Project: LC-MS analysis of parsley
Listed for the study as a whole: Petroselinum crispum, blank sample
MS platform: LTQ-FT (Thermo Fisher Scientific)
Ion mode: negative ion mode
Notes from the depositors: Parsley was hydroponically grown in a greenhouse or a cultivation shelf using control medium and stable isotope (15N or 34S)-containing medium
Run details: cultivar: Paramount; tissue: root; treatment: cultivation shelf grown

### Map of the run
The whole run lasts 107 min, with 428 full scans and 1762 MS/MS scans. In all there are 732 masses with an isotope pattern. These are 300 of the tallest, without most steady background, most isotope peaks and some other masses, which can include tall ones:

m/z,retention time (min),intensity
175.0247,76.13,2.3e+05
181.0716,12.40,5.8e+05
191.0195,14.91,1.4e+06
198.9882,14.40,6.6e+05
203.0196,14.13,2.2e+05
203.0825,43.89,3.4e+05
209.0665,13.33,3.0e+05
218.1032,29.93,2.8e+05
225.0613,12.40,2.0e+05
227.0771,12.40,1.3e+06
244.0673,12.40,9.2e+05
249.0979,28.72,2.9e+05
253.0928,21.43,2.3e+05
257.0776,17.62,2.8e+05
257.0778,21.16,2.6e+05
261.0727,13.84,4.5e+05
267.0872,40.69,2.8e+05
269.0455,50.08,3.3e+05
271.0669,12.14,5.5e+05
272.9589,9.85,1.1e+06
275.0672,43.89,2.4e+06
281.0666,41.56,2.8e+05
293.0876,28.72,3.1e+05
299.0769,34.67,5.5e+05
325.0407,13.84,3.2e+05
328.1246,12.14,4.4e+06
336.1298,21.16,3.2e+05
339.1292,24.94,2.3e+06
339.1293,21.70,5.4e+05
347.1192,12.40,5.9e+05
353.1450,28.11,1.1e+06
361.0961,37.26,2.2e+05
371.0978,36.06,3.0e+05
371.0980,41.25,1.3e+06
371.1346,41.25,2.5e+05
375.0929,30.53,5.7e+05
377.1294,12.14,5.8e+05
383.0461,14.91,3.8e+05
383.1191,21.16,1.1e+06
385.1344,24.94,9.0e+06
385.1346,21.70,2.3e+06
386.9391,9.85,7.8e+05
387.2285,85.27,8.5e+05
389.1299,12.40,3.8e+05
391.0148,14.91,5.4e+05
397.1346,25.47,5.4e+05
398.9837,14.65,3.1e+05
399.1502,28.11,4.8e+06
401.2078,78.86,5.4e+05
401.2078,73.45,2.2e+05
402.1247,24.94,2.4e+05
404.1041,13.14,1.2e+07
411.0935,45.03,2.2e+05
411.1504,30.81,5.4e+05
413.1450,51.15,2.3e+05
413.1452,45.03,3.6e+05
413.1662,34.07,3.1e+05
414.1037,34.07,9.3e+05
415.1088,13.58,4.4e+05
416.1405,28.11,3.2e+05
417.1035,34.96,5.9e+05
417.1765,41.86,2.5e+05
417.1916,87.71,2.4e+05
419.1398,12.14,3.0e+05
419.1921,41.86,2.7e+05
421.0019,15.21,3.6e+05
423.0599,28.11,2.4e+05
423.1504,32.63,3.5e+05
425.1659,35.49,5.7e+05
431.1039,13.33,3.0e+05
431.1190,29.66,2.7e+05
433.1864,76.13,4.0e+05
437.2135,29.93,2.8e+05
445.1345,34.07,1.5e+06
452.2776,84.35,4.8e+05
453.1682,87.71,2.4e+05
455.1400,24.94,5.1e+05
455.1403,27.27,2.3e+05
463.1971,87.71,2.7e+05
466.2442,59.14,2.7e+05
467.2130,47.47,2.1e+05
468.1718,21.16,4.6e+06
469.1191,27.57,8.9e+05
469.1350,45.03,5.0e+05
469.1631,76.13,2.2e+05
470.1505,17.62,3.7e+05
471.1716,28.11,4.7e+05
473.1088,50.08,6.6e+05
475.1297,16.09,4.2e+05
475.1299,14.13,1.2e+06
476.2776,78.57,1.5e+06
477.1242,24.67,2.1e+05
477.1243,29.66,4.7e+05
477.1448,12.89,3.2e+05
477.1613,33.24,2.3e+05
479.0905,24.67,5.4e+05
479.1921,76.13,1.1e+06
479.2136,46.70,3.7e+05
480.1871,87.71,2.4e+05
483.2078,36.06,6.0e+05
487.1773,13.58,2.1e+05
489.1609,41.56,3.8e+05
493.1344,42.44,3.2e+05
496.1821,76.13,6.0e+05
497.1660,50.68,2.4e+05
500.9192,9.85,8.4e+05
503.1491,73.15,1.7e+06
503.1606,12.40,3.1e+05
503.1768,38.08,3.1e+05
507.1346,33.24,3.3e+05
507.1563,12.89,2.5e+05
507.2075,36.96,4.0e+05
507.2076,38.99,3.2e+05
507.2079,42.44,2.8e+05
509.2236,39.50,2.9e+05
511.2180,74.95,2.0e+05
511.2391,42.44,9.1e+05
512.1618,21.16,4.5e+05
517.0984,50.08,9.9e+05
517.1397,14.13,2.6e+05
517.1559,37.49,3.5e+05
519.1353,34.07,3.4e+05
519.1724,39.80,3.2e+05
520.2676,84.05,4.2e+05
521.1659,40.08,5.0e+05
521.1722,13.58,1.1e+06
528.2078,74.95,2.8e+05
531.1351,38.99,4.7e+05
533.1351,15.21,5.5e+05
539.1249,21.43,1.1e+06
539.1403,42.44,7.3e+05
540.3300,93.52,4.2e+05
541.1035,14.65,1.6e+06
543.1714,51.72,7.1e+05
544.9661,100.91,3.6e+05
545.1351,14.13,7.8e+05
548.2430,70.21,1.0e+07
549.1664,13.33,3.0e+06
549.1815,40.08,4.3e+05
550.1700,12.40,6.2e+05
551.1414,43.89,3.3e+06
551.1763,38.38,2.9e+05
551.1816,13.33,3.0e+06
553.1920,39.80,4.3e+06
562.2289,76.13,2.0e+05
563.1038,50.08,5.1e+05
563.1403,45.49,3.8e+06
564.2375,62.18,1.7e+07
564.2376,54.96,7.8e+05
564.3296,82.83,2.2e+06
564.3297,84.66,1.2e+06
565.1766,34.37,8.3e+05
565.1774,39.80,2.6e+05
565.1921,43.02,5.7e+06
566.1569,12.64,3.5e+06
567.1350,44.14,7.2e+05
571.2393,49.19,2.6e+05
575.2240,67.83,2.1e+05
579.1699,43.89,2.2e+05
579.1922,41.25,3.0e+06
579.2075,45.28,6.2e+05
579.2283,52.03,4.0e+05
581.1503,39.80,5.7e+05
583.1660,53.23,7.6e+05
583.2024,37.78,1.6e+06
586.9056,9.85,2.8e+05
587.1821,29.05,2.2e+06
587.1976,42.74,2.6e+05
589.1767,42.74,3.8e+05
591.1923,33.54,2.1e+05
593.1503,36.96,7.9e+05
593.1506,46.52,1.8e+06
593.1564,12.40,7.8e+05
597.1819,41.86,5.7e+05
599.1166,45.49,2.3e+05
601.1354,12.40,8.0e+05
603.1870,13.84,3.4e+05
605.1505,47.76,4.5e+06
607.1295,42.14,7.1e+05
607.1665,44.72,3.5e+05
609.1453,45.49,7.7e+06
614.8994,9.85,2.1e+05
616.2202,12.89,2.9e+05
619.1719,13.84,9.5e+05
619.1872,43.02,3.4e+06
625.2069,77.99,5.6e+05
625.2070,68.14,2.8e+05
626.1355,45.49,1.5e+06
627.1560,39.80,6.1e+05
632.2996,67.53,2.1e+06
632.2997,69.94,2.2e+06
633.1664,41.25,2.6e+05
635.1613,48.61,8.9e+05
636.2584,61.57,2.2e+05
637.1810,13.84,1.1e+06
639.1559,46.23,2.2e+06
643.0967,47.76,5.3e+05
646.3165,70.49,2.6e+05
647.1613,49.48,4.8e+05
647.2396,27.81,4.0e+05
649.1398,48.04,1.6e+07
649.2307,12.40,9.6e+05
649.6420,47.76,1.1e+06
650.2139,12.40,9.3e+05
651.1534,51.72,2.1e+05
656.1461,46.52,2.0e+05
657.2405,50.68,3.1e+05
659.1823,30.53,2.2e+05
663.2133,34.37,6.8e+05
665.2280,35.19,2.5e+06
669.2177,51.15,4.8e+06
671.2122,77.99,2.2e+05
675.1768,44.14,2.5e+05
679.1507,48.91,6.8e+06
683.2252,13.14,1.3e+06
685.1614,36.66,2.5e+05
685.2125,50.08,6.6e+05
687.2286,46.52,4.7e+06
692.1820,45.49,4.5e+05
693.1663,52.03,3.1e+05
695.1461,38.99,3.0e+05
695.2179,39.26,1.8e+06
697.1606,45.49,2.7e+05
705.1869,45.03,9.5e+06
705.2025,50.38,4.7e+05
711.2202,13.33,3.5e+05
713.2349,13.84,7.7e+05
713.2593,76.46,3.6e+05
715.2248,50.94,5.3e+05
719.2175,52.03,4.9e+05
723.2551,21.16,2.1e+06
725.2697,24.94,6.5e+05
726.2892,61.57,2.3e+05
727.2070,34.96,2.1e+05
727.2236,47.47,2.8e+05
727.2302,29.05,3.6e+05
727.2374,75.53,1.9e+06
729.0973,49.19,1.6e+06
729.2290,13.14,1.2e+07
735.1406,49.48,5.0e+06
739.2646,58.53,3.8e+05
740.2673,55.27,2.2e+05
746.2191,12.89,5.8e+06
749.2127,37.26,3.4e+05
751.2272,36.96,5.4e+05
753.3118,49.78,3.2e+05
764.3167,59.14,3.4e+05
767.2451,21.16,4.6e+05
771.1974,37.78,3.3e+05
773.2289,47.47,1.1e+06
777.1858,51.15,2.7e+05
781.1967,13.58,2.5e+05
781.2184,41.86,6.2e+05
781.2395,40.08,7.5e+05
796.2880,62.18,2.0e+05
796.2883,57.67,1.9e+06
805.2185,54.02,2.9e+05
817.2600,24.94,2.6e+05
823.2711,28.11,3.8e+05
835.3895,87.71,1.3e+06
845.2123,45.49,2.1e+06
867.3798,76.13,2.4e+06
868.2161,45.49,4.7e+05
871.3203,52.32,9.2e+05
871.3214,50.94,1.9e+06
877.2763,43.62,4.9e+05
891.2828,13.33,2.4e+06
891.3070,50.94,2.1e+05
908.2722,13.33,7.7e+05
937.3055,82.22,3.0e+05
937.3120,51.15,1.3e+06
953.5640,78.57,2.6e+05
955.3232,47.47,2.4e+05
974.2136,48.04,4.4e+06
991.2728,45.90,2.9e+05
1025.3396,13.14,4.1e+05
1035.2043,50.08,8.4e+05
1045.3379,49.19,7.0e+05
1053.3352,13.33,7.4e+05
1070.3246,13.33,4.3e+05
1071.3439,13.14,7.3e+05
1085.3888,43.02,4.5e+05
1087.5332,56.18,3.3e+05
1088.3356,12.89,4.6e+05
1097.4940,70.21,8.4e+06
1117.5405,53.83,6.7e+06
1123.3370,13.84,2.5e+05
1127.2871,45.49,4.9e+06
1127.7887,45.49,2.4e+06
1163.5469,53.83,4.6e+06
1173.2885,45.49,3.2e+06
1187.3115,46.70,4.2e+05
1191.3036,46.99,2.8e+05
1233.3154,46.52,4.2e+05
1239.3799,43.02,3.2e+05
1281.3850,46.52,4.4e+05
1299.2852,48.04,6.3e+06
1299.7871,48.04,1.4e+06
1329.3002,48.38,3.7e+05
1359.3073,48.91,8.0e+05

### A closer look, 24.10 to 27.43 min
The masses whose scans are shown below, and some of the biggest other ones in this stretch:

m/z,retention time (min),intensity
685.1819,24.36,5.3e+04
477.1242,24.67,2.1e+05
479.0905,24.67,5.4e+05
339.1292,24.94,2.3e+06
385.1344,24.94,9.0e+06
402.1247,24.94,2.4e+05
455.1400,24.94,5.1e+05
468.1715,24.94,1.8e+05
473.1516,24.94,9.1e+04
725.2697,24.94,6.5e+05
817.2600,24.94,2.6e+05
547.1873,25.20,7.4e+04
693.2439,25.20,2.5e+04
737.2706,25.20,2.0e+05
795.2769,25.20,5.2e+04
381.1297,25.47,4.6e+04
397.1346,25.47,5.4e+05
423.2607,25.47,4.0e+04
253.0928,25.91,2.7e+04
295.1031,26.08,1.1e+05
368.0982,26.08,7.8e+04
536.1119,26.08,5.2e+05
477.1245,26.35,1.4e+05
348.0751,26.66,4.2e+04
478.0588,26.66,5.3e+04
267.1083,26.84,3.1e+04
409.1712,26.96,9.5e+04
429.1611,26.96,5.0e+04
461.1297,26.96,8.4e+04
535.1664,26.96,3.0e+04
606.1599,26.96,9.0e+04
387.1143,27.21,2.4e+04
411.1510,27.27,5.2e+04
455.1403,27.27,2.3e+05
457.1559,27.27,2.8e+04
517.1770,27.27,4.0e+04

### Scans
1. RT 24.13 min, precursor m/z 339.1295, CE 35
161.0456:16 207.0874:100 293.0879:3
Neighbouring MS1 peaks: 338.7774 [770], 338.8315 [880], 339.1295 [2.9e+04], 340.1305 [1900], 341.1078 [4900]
C13H23O10-; most likely C13H24O10 as [M-H]-. No structure assigned. Confidence 0.87. Class: Organooxygen compounds.
Structure candidates for C13H24O10 [M-H]-, most likely first:
  Gaultherioside, CCOC1OC(COC2OCC(O)C(O)C2O)C(O)C(O)C1O, p=0.06
  CCOC1OC(COC2OCC(O)(CO)C2O)C(O)C(O)C1O (in silico), p=0.06
  none of these, p=0.88
Peak assignments:
  161.0456 = C6H9O5-
  207.0874 = C8H15O6-

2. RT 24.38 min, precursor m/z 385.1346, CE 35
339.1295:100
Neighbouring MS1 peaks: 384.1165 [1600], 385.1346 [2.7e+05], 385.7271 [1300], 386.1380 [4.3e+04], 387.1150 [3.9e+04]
This mass peaks at the same time as that of scan 1, and the two masses fit one molecule, C13H24O10, as [M-H]- there and [M+HCOO]- here. The ion is then C14H25O12-.
Peak assignments:
  339.1295 = C13H23O10-

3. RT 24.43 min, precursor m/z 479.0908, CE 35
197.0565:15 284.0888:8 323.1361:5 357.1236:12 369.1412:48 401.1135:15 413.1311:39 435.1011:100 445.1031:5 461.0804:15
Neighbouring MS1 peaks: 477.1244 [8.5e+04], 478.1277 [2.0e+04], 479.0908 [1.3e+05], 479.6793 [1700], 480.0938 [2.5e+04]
Neutral losses: H2O to 461.0804, CO2 to 435.1011. Formula candidates: C16H23N4O9S2- 0.32. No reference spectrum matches.

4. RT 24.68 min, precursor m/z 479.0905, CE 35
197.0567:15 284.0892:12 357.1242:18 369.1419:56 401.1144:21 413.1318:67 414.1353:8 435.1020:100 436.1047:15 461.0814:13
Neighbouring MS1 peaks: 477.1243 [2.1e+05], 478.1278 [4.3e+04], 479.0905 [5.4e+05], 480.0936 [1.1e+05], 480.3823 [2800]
Neutral losses: H2O to 461.0814, CO2 to 435.1020. Formula candidates: C16H23N4O9S2- 0.26. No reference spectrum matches.

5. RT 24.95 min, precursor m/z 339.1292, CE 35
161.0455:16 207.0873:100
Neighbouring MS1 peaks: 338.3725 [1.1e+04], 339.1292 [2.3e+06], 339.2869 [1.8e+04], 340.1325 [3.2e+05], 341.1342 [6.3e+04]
Composition C13H23O10-; not identified further. Confidence 0.94. Class: Organooxygen compounds.
Peak assignments:
  161.0455 = C6H9O5-
  207.0873 = C8H15O6-

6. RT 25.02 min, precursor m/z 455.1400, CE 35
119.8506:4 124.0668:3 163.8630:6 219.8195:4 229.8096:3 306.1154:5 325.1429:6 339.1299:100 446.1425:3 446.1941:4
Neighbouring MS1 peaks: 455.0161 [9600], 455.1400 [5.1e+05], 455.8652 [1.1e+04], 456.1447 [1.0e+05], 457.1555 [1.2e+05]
Formula: undetermined. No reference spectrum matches.

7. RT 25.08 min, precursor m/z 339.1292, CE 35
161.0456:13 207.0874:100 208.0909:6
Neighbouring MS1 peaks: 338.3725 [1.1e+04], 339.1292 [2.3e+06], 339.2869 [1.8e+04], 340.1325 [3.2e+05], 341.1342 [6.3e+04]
Composition C13H23O10-; not identified further. Confidence 0.94. Class: Organooxygen compounds.
Peak assignments:
  161.0456 = C6H9O5-
  207.0874 = C8H15O6-

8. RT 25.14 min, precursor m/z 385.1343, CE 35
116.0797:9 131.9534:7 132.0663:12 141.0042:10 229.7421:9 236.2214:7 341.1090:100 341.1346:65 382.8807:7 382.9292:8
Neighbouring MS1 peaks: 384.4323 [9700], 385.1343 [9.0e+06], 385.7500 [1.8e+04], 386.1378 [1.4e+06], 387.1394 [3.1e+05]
This mass peaks at the same time as that of scan 1, and the two masses fit one molecule, C13H24O10, as [M-H]- there and [M+HCOO]- here. The ion is then C14H25O12-.
Peak assignments:
  341.1090 = C12H21O11-

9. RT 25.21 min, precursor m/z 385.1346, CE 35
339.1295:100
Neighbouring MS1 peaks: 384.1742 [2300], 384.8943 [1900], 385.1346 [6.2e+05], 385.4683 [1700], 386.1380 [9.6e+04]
This mass peaks at the same time as that of scan 1, and the two masses fit one molecule, C13H24O10, as [M-H]- there and [M+HCOO]- here. So this ion is probably C14H25O12-.
Peak assignments:
  339.1295 = C13H23O10-

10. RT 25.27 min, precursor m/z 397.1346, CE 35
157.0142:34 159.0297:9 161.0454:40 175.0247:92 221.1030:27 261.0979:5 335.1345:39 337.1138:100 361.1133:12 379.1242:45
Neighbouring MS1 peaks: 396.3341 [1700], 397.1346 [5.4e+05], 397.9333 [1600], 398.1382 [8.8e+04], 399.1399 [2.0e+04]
Composition C15H25O12-; not identified further. Confidence 0.96.
Peak assignments:
  157.0142 = C6H5O5-
  159.0297 = C6H7O5-
  161.0454 = C6H9O5-
  175.0247 = C6H7O6-
  221.1030 = C9H17O6-
  261.0979 = C11H17O7-
  335.1345 = C14H23O9-
  337.1138 = C13H21O10-
  361.1133 = C15H21O10-
  379.1242 = C15H23O11-

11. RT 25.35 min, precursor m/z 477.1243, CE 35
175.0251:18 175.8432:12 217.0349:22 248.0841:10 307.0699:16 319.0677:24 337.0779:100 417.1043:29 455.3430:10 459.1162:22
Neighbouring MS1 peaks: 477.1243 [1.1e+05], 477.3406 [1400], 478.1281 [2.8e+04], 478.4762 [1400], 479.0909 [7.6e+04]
Best ion formula, uncertain: C19H25O14-. Confidence 0.66.
Peak assignments:
  175.0251 = C6H7O6-
  217.0349 = C8H9O7-
  319.0677 = C12H15O10-
  337.0779 = C12H17O11-
  417.1043 = C17H21O12-
  459.1162 = C19H23O13-

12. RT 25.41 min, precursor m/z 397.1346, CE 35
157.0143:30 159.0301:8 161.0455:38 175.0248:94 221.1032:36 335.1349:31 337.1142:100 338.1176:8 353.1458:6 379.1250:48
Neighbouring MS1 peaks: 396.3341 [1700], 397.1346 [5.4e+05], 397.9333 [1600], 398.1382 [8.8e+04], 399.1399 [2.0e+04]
Composition C15H25O12-; not identified further. Confidence 0.96.
Peak assignments:
  157.0143 = C6H5O5-
  159.0301 = C6H7O5-
  161.0455 = C6H9O5-
  175.0248 = C6H7O6-
  221.1032 = C9H17O6-
  335.1349 = C14H23O9-
  337.1142 = C13H21O10-
  353.1458 = C14H25O10-
  379.1250 = C15H23O11-

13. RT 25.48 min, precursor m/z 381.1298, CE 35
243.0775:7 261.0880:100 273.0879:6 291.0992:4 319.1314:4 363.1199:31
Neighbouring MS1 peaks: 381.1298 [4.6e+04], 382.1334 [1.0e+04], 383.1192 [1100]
Composition C17H21N2O8-; not identified further. Confidence 0.95.
Peak assignments:
  243.0775 = C13H11N2O3-
  261.0880 = C13H13N2O4-
  273.0879 = C14H13N2O4-
  319.1314 = C16H19N2O5-
  363.1199 = C17H19N2O7-

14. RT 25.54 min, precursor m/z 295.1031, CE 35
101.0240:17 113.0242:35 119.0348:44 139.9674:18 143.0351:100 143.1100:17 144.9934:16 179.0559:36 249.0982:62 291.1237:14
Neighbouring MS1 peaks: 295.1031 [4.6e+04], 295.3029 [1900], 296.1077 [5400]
Composition C11H19O9-; not identified further. Confidence 0.97.
Peak assignments:
  101.0240 = C4H5O3-
  113.0242 = C5H5O3-
  119.0348 = C4H7O4-
  143.0351 = C6H7O4-
  179.0559 = C6H11O6-
  249.0982 = C10H17O7-

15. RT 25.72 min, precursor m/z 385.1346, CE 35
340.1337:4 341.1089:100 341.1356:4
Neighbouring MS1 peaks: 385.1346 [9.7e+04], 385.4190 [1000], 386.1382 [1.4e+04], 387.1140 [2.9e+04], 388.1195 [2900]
This mass peaks at the same time as that of scan 1, and the two masses fit one molecule, C13H24O10, as [M-H]- there and [M+HCOO]- here. So this ion is probably C14H25O12-.
Peak assignments:
  341.1089 = C12H21O11-

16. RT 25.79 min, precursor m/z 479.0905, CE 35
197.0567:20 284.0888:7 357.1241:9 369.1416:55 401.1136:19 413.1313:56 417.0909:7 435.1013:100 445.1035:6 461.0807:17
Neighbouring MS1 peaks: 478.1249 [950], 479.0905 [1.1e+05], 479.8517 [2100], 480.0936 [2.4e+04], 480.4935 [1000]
Neutral losses: H2O to 461.0807, CO2 to 435.1013. Formula candidates: C16H23N4O9S2- 0.21. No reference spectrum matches.

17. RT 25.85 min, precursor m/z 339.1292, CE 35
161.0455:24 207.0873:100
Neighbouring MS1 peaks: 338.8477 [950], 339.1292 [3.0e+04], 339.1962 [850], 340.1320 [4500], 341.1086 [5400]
C13H23O10-; most likely C13H24O10 as [M-H]-. No structure assigned. Confidence 0.87.
Structure candidates for C13H24O10 [M-H]-, most likely first:
  Gaultherioside, CCOC1OC(COC2OCC(O)C(O)C2O)C(O)C(O)C1O, p=0.06
  CCOC1OC(COC2OCC(O)(CO)C2O)C(O)C(O)C1O (in silico), p=0.06
  none of these, p=0.88
Peak assignments:
  161.0455 = C6H9O5-
  207.0873 = C8H15O6-

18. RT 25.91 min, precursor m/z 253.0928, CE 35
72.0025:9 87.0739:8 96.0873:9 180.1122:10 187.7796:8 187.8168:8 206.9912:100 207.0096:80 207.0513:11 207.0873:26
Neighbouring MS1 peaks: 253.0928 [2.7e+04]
Best ion formula, uncertain: C9H17O8-. Much of the strong signal is not assigned to this ion.

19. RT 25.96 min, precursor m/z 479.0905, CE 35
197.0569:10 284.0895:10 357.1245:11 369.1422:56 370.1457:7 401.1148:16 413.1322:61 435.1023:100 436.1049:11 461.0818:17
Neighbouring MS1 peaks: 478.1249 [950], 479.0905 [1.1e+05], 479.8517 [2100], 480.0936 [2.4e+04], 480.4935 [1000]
Neutral losses: H2O to 461.0818, CO2 to 435.1023. Formula candidates: C16H23N4O9S2- 0.20. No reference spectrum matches.

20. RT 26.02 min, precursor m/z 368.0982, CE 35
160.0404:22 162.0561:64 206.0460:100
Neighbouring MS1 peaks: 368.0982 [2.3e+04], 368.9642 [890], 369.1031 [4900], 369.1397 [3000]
C16H18NO9-; most likely C16H19NO9 as [M-H]-. No structure assigned. Confidence 0.99.
Peak assignments:
  160.0404 = C9H6NO2-
  162.0561 = C9H8NO2-
  206.0460 = C10H8NO4-

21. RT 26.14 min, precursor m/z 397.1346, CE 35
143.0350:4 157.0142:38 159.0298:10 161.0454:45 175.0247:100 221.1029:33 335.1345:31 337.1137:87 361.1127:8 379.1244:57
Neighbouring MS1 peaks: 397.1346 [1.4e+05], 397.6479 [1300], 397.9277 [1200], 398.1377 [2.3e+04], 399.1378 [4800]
Composition C15H25O12-; not identified further. Confidence 0.96.
Peak assignments:
  157.0142 = C6H5O5-
  159.0298 = C6H7O5-
  161.0454 = C6H9O5-
  175.0247 = C6H7O6-
  221.1029 = C9H17O6-
  335.1345 = C14H23O9-
  337.1137 = C13H21O10-
  361.1127 = C15H21O10-
  379.1244 = C15H23O11-

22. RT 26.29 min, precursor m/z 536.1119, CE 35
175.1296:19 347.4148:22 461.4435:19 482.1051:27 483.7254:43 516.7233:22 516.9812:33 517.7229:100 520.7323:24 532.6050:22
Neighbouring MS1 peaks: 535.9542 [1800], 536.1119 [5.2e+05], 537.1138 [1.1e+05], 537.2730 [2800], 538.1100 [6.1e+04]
Likely inorganic or metal-containing ion. Confidence 0.65.

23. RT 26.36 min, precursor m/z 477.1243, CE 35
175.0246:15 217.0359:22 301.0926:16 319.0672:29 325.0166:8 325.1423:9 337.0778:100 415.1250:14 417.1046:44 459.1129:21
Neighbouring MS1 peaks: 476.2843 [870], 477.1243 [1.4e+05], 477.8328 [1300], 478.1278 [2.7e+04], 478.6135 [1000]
Best ion formula, uncertain: C19H25O14-. Confidence 0.77.
Peak assignments:
  175.0246 = C6H7O6-
  217.0359 = C8H9O7-
  301.0926 = C13H17O8-
  319.0672 = C12H15O10-
  337.0778 = C12H17O11-
  415.1250 = C18H23O11-
  417.1046 = C17H21O12-
  459.1129 = C19H23O13-

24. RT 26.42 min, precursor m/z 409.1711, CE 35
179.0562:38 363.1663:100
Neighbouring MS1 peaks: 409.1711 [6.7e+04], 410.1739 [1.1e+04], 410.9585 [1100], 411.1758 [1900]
Composition C17H29O11-; not identified further. Confidence 0.99.
Peak assignments:
  179.0562 = C6H11O6-
  363.1663 = C16H27O9-

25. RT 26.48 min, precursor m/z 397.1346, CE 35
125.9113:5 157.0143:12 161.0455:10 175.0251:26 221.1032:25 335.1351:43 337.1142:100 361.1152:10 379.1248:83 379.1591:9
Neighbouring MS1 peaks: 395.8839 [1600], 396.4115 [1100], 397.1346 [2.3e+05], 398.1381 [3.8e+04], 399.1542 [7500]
Composition C15H25O12-; not identified further. Confidence 0.96.
Peak assignments:
  157.0143 = C6H5O5-
  161.0455 = C6H9O5-
  175.0251 = C6H7O6-
  221.1032 = C9H17O6-
  335.1351 = C14H23O9-
  337.1142 = C13H21O10-
  361.1152 = C15H21O10-
  379.1248 = C15H23O11-

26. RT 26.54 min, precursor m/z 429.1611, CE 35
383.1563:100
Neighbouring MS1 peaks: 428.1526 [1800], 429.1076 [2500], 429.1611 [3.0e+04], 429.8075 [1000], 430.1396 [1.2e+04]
Neutral losses: CH2O2 to 383.1563. Formula candidates: C29H21N2O2- 0.45. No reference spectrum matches.

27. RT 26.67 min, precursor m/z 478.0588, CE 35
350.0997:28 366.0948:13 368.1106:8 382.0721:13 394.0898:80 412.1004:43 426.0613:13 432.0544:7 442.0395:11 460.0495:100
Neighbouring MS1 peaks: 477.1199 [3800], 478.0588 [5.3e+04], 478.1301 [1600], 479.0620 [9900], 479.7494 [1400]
Neutral losses: H2O to 460.0495, 2 H2O to 442.0395. Formula candidates: C16H20N3O10S2- 0.53. Assuming C16H20N3O10S2-: fragments: 460.0495 C16H18N3O9S2-, 442.0395 C16H16N3O8S2-, 432.0544 C15H18N3O8S2-, 426.0613 C16H16N3O9S-, 412.1004 C16H18N3O10-, 394.0898 C16H16N3O9-, 382.0721 C15H16N3O7S-, 368.1106 C15H18N3O8-, 366.0948 C15H16N3O8-, 350.0997 C15H16N3O7-. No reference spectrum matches.

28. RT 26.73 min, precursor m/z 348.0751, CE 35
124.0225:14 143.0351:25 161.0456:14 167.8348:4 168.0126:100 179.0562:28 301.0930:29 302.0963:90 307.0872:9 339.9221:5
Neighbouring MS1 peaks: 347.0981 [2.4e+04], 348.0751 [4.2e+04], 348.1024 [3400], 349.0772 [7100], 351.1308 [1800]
Neutral losses: C6H12O6 to 168.0126. Formula: undetermined. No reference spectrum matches.

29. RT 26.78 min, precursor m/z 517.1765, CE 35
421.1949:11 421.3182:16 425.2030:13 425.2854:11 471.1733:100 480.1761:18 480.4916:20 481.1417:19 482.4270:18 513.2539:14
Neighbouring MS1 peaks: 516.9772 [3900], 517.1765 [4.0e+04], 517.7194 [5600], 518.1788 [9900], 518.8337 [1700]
Best ion formula, uncertain: C19H33O16-. Much of the strong signal is not assigned to this ion.

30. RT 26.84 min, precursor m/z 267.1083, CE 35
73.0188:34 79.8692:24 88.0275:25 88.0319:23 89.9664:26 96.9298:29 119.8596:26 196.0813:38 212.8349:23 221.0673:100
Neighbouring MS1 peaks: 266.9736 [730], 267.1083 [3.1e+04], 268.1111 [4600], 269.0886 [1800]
Best ion formula, uncertain: C10H19O8-. A better scan would help confirm this. Much of the strong signal is not assigned to this ion.

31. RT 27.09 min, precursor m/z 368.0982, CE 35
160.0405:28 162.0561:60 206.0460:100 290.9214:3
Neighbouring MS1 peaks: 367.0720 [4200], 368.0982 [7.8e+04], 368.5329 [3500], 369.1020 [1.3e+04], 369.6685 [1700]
C16H18NO9-; most likely C16H19NO9 as [M-H]-. No structure assigned. Confidence 0.97.
Peak assignments:
  160.0405 = C9H6NO2-
  162.0561 = C9H8NO2-
  206.0460 = C10H8NO4-

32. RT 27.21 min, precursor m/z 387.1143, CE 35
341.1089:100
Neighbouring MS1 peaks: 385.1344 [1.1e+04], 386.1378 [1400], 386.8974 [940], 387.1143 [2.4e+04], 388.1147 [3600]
Composition C13H23O13-; not identified further. Confidence 0.93.
Peak assignments:
  341.1089 = C12H21O11-

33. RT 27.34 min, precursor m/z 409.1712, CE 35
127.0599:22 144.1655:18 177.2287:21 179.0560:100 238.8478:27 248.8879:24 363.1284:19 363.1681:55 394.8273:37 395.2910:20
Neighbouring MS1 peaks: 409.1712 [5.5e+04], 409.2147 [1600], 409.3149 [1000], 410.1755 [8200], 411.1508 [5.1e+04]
Composition C17H29O11-; not identified further. Much of the strong signal is not assigned to this ion.

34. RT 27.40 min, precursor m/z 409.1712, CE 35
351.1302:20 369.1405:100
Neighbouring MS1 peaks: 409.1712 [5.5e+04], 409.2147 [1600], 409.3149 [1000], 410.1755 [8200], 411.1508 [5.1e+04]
Composition C17H29O11-; not identified further. A better scan would help confirm this. Confidence 0.94.
Peak assignments:
  351.1302 = C14H23O10-
  369.1405 = C14H25O11-

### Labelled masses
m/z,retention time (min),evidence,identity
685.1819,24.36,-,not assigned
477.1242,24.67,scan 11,tentatively C19H25O14-
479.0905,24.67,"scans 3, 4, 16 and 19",not assigned
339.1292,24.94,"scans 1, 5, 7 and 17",probably C13H24O10 [M-H]-
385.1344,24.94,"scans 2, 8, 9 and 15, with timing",probably [M+HCOO]- of the molecule that gives 339.1292 (C13H24O10)
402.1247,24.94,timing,probably [M+NO3]- of the molecule that gives 339.1292 (C13H24O10)
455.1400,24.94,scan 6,not assigned
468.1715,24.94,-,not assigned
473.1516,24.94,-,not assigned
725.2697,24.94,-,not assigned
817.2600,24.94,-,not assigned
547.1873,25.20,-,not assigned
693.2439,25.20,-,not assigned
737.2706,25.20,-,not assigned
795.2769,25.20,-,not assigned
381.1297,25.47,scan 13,C17H21N2O8-
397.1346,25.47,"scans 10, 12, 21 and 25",C15H25O12-
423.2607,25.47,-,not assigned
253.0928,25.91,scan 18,tentatively C9H17O8- (the spectrum may be mixed)
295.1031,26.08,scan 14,C11H19O9-
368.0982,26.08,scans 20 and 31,probably C16H19NO9 [M-H]-
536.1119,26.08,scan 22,probably an inorganic or metal-containing ion
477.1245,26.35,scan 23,tentatively C19H25O14-
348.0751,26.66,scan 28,not assigned
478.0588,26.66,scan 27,not assigned
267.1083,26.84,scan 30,tentatively C10H19O8- (the spectrum may be mixed)
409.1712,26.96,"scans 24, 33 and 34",C17H29O11-
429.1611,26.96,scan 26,not assigned
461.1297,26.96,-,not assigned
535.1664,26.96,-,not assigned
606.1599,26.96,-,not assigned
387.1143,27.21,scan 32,C13H23O13-
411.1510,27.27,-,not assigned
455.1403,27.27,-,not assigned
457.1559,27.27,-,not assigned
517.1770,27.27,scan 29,tentatively C19H33O16- (the spectrum may be mixed)

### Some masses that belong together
- At 24.94 min, 3 masses probably come from one molecule, C13H24O10: 339.1292 [M-H]-, 385.1344 [M+HCOO]- and 402.1247 [M+NO3]-.